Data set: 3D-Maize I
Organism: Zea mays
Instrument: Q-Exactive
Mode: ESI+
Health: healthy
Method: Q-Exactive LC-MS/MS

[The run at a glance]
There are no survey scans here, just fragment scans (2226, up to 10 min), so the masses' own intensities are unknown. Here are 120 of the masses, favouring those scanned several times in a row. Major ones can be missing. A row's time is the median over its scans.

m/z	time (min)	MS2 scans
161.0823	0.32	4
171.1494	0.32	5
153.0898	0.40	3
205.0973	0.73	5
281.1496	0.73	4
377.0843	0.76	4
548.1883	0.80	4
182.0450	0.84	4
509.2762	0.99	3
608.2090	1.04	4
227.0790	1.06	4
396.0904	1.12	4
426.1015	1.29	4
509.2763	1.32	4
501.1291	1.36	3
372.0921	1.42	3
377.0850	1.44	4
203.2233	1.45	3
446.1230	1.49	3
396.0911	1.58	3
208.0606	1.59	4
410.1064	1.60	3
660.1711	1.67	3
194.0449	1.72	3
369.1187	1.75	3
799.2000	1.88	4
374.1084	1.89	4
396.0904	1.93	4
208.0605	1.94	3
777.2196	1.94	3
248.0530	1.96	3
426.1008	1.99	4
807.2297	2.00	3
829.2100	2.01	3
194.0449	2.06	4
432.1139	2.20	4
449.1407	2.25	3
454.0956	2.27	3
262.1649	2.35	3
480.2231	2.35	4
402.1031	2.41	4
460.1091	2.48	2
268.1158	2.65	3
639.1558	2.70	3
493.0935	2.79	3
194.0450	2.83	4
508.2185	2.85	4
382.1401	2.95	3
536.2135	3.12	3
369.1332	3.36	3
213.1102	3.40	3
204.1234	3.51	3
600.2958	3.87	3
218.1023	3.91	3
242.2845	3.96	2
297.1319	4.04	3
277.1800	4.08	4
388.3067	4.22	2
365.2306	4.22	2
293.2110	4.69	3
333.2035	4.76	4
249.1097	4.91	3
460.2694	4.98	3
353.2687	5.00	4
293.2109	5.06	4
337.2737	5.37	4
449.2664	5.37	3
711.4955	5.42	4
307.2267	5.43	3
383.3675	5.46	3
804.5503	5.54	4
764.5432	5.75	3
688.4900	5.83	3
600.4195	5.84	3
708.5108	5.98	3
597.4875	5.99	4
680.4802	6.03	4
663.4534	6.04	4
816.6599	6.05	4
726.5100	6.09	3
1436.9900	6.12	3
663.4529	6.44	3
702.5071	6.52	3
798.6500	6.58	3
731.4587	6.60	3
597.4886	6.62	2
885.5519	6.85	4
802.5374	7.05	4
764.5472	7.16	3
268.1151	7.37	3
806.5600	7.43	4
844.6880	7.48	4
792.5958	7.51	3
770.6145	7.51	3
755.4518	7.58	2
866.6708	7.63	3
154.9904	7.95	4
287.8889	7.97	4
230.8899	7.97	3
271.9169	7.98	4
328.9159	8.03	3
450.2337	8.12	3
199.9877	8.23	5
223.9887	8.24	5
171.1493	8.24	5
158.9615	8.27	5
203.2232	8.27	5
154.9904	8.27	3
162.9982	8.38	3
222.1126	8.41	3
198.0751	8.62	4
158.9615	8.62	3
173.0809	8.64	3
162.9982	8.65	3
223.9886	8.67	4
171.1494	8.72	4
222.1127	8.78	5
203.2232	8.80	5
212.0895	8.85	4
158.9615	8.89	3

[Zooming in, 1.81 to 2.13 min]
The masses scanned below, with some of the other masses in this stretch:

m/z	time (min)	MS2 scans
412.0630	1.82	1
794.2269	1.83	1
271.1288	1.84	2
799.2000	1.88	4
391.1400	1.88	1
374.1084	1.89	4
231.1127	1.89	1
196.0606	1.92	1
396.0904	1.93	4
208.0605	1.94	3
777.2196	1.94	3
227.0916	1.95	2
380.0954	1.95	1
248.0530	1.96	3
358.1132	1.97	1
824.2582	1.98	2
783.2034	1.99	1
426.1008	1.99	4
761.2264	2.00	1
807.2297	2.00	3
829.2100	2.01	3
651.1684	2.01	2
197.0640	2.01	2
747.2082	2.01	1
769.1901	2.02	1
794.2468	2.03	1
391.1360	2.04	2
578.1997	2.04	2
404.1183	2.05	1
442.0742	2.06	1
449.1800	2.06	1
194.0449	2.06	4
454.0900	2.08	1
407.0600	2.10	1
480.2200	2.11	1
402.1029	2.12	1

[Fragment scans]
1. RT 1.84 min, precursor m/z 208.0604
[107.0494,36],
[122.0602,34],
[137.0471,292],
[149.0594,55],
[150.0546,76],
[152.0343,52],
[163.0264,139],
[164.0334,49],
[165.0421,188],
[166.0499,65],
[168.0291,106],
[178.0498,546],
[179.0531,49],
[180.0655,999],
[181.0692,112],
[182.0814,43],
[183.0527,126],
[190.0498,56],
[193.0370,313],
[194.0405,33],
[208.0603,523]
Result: Ion formula C10H10NO4+; adduct and structure open. (p = 1.00).
Fragment ions: 137.0471: C7H7NO2+• | 149.0594: C9H9O2+ (loss of CHNO2) | 150.0546: C8H8NO2+ (loss of C2H2O2) | 152.0343: C7H6NO3+ (loss of C3H4O) | 163.0264: C8H5NO3+• | 165.0421: C8H7NO3+• | 166.0499: C8H8NO3+ (loss of C2H2O) | 168.0291: C7H6NO4+ (loss of C3H4) | 178.0498: C9H8NO3+ (loss of CH2O) | 180.0655: C9H10NO3+ (loss of CO) | 183.0527: C8H9NO4+• | 190.0498: C10H8NO3+ (loss of H2O) | 193.0370: C9H7NO4+• | 208.0603: C10H10NO4+ precursor

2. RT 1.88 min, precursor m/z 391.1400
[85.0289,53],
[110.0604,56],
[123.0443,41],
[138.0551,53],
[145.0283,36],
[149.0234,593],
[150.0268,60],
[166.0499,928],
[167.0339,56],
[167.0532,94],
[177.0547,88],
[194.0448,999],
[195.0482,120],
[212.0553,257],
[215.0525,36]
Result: By mass alone: 110.0604 C6H8NO+, 85.0289 C4H5O2+.

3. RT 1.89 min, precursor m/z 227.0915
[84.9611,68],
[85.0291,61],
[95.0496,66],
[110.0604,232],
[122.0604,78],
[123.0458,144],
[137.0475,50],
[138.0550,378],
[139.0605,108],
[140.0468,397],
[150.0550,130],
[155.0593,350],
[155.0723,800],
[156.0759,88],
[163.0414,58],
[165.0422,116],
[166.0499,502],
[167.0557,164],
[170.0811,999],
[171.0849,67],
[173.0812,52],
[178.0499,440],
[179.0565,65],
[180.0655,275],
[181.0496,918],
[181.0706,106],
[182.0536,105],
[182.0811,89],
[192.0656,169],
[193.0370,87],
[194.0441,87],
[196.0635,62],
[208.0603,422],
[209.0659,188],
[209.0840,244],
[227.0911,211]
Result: Best ion formula, uncertain: C11H15O5+. Some main peaks are unassigned, so the spectrum may be mixed.

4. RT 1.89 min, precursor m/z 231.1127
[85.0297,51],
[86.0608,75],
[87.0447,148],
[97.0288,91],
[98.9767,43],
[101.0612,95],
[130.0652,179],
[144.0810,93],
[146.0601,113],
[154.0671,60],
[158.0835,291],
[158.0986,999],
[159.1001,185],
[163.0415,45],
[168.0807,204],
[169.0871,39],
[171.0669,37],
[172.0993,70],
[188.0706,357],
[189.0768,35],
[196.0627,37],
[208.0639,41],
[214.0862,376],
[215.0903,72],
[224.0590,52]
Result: [M+H]+ of C13H14N2O2, probably Tetrahydroharman-3-carboxylic acid, CC1NC(C(=O)O)Cc2c1[nH]c1ccccc21. (p = 0.72). Class: Harmala alkaloids.
Fragment ions: 86.0608: C4H8NO+ | 87.0447: C4H7O2+ | 97.0288: C5H5O2+ | 130.0652: C9H8N+ indolylmethyl (quinolinium) | 144.0810: C10H10N+ (loss of C3H5NO2) | 146.0601: C9H8NO+ (loss of C4H7NO) | 158.0835: C10H10N2+• | 168.0807: C12H10N+ (loss of CH5NO2) | 188.0706: C11H10NO2+ (loss of C2H5N) | 214.0862: C13H12NO2+ (loss of NH3)
Structure candidates for C13H14N2O2 [M+H]+, most likely first: Tetrahydroharman-3-carboxylic acid, CC1NC(C(=O)O)Cc2c1[nH]c1ccccc21: 0.72 | none of these: 0.28

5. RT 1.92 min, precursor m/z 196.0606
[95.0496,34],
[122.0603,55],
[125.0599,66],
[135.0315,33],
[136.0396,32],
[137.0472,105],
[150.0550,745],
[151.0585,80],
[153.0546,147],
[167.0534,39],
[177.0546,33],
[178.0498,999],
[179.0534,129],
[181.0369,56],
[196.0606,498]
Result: Ion formula C9H10NO4+; adduct and structure open. (p = 1.00).
Fragment ions: 122.0603: C7H8NO+ (loss of C2H2O3) | 125.0599: C7H9O2+ (loss of C2HNO2) | 137.0472: C7H7NO2+• | 150.0550: C8H8NO2+ (loss of CH2O2) | 153.0546: C8H9O3+ (loss of HNCO) | 178.0498: C9H8NO3+ (loss of H2O) | 196.0606: C9H10NO4+ precursor

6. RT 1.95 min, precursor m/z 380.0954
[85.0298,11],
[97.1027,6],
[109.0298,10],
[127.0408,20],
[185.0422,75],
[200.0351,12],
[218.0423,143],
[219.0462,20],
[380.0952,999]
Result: [M+Na]+ of C15H19NO9; a weak lead is HMBOA + O-Hex, COc1ccc2c(c1)OC(OC1OC(CO)C(O)C(O)C1O)C(=O)N2 or something close to it. (p = 0.70).
Fragment ions: 185.0422: C6H10NaO5+ | 200.0351: C11H6NO3+ | 218.0423: C9H9NNaO4+ | 380.0952: C15H19NNaO9+ precursor

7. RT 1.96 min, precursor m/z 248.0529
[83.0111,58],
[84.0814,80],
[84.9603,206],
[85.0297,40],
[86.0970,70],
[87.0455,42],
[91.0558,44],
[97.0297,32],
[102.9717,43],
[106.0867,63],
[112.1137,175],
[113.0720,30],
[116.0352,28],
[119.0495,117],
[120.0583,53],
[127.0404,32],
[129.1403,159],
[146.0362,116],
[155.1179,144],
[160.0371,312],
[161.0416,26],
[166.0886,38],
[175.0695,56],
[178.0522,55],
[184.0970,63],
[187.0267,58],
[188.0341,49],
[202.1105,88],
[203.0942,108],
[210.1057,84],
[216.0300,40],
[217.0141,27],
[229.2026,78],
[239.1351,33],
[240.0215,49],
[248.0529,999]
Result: Ion formula C10H11NNaO5+; adduct and structure open. This ion alone may not settle the call.

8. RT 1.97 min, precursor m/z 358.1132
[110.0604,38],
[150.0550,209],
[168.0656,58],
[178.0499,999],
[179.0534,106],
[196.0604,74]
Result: Appears at about the same time as scan 6, and the two masses fit one molecule, C15H19NO9, as [M+Na]+ there and [M+H]+ here. Likely HMBOA + O-Hex, COc1ccc2c(c1)OC(OC1OC(CO)C(O)C(O)C1O)C(=O)N2 or a close isomer (C15H19NO9, [M+H]+). (p = 0.75).
Fragment ions: 150.0550: C8H8NO2+ | 168.0656: C8H10NO3+ | 178.0499: C9H8NO3+ | 196.0604: C9H10NO4+

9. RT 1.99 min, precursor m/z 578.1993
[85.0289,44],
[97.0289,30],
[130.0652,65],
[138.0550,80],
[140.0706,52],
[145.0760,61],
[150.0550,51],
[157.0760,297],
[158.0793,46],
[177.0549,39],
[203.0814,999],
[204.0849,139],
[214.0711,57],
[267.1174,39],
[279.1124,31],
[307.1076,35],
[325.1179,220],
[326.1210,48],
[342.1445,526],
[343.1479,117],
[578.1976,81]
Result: By mass alone: 157.0760 C10H9N2+, 145.0760 C9H9N2+, 130.0652 C9H8N+.

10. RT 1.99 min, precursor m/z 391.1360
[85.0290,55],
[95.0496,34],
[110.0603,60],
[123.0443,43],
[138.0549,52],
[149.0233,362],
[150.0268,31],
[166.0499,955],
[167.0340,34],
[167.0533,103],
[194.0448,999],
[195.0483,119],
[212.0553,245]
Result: DIMBOA + O-Hex, COc1ccc2c(c1)OC(OC1OC(CO)C(O)C(O)C1O)C(=O)N2O or a close isomer (C15H19NO10, [M+NH4]+). (p = 0.90). Class: Organooxygen compounds.
Fragment ions: 85.0290: C4H5O2+ | 110.0603: C6H8NO+ | 123.0443: C7H7O2+ | 138.0549: C7H8NO2+ | 149.0233: C8H5O3+ | 166.0499: C8H8NO3+ | 194.0448: C9H8NO4+ | 212.0553: C9H10NO5+

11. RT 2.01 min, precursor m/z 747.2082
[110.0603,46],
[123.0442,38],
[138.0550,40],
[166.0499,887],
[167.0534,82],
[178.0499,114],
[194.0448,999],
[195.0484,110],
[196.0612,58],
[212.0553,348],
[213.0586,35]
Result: Best ion formula, uncertain: C30H39N2O20+. (p = 0.88). Class: Organooxygen compounds.
Fragment ions: 110.0603: C6H8NO+ | 166.0499: C8H8NO3+ | 178.0499: C9H8NO3+ | 194.0448: C9H8NO4+ | 196.0612: C9H10NO4+ | 212.0553: C9H10NO5+

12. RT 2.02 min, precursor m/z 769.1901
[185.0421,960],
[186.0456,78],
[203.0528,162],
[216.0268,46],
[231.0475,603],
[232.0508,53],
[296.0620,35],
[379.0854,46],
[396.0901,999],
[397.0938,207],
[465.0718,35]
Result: Ion formula C30H38N2NaO20+; adduct and structure open. (p = 0.97).
Fragment ions: 185.0421: C6H10NaO5+ | 203.0528: C6H12NaO6+ | 216.0268: C9H7NNaO4+ | 396.0901: C15H19NNaO10+

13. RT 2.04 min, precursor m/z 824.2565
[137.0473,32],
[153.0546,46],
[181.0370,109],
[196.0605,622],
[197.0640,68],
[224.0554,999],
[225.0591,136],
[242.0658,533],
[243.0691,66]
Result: Likely formula C16H21NO11 ([2M+NH4]+, ion C32H46N3O22+). This ion alone may not settle the call. (p = 0.82).
Fragment ions: 153.0546: C8H9O3+ | 181.0370: C8H7NO4+• | 196.0605: C9H10NO4+ | 224.0554: C10H10NO5+ | 242.0658: C10H12NO6+

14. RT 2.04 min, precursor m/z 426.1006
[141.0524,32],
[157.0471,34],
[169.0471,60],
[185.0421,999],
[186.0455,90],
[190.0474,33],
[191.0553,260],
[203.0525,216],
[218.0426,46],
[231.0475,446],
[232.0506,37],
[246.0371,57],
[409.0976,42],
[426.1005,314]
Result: Likely formula C16H21NO11 ([M+Na]+, ion C16H21NNaO11+). (p = 0.96). Class: Organooxygen compounds.
Fragment ions: 169.0471: C6H10NaO4+ | 185.0421: C6H10NaO5+ | 191.0553: C7H11O6+ | 203.0525: C6H12NaO6+ | 218.0426: C9H9NNaO4+ | 231.0475: C7H12NaO7+ | 246.0371: C10H9NNaO5+ | 426.1005: C16H21NNaO11+ precursor
Structure candidates for C16H21NO11 [M+Na]+, most likely first: COc1ccc2c(c1OC)OC(OC1OC(CO)C(O)C(O)C1O)C(=O)N2O: 0.46 | COc1ccc2c(c1)OC(O)(C1(O)C(O)OC(CO)C(O)C1O)C(=O)N2OC: 0.05 | COc1cc2c(cc1OC)N(O)C(=O)C(OC1OC(CO)C(O)C(O)C1O)O2 (in silico): 0.04 | COc1c(CO)ccc2c1OC(OC1OC(CO)C(O)C(O)C1O)C(=O)N2O: 0.04 | none of these: 0.41

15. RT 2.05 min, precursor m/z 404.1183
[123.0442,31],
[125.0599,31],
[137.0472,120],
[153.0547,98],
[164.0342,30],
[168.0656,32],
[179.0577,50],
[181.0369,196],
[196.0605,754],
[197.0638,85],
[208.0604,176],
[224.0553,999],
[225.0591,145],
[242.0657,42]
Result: Appears at about the same time as scan 13, and together they fit one molecule, C16H21NO11, as [2M+NH4]+ there and [M+H]+ here. [M+H]+ of C16H21NO11; a weak lead is COc1ccc2c(c1OC)OC(OC1OC(CO)C(O)C(O)C1O)C(=O)N2O or something close to it. (p = 0.58). Class: Organooxygen compounds.
Fragment ions: 137.0472: C7H7NO2+• | 153.0547: C8H9O3+ | 181.0369: C8H7NO4+• | 196.0605: C9H10NO4+ | 208.0604: C10H10NO4+ | 224.0553: C10H10NO5+ | 242.0657: C10H12NO6+

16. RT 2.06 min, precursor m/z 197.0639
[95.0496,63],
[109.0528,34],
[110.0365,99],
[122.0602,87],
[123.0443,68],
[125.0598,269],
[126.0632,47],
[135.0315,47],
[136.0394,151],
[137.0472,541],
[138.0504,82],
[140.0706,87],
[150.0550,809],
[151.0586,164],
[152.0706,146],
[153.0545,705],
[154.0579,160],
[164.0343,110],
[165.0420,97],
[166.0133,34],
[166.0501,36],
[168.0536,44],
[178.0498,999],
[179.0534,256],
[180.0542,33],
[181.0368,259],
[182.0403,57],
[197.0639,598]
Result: Likely formula C9H9NO4 ([M+H]+, ion C9H10NO4+). What was isolated is the M+1 isotope of that ion. (p = 0.92)

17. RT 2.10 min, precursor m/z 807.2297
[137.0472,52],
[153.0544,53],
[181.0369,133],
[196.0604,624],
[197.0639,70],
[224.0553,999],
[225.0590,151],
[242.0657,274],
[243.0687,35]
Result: Elutes with scan 15, and together they fit one molecule, C16H21NO11, as [M+H]+ there and [2M+H]+ here. So this ion is probably C32H43N2O22+.
Fragment ions: 153.0544: C8H9O3+ | 181.0369: C8H7NO4+• | 196.0604: C9H10NO4+ | 224.0553: C10H10NO5+ | 242.0657: C10H12NO6+

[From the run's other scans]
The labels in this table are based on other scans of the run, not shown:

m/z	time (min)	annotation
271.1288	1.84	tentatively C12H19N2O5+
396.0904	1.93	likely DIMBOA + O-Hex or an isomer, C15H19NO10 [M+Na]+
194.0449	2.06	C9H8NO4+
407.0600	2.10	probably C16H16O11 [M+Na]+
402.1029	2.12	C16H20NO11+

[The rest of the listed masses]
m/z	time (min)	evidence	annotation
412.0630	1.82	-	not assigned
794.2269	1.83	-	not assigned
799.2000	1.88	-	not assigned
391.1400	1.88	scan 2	not assigned
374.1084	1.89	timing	probably [M+H]+ of the molecule that gives 396.0904 (likely DIMBOA + O-Hex or an isomer)
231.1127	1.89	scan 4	likely Tetrahydroharman-3-carboxylic acid, C13H14N2O2 [M+H]+
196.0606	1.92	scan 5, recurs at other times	C9H10NO4+ (perhaps background, or a peak's tail)
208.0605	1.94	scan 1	C10H10NO4+
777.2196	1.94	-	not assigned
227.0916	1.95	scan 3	tentatively C11H15O5+ (the spectrum may be mixed)
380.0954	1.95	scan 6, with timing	probably [M+Na]+ of the molecule that gives 358.1132 (likely HMBOA + O-Hex or an isomer)
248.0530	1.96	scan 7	probably C10H11NNaO5+
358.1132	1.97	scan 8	likely HMBOA + O-Hex or an isomer, C15H19NO9 [M+H]+
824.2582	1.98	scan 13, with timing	probably [2M+NH4]+ of the molecule that gives 404.1183 (C16H21NO11)
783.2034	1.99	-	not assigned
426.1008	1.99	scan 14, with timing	probably [M+Na]+ of the molecule that gives 404.1183 (C16H21NO11)
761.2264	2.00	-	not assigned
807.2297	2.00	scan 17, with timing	probably [2M+H]+ of the molecule that gives 404.1183 (C16H21NO11)
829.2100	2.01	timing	probably [2M+Na]+ of the molecule that gives 404.1183 (C16H21NO11)
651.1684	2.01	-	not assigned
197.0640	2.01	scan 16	perhaps an isotope peak of C9H10NO4+
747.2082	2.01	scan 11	tentatively C30H39N2O20+
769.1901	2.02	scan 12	C30H38N2NaO20+
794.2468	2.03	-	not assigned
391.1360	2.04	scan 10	DIMBOA + O-Hex or an isomer, C15H19NO10 [M+NH4]+
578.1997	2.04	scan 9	not assigned
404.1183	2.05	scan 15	tentatively COc1ccc2c(c1OC)OC(OC1OC(CO)C(O)C(O)C1O)C(=O)N2O or an isomer, C16H21NO11 [M+H]+
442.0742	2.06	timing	probably [M+K]+ of the molecule that gives 404.1183 (C16H21NO11)
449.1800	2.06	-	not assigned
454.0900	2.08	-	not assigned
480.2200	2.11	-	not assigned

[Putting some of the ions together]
- At 1.93 min, 2 masses probably come from one molecule, likely DIMBOA + O-Hex or an isomer (C15H19NO10): 396.0904 [M+Na]+ and 374.1084 [M+H]+.
- At 1.97 min, 2 masses probably come from one molecule, likely HMBOA + O-Hex or an isomer (C15H19NO9): 358.1132 [M+H]+ and 380.0954 [M+Na]+.
- At 2.05 min, 6 masses probably come from one molecule, tentatively COc1ccc2c(c1OC)OC(OC1OC(CO)C(O)C(O)C1O)C(=O)N2O or an isomer (C16H21NO11): 404.1183 [M+H]+, 426.1008 [M+Na]+, 442.0742 [M+K]+, 807.2297 [2M+H]+, 829.2100 [2M+Na]+ and 824.2582 [2M+NH4]+.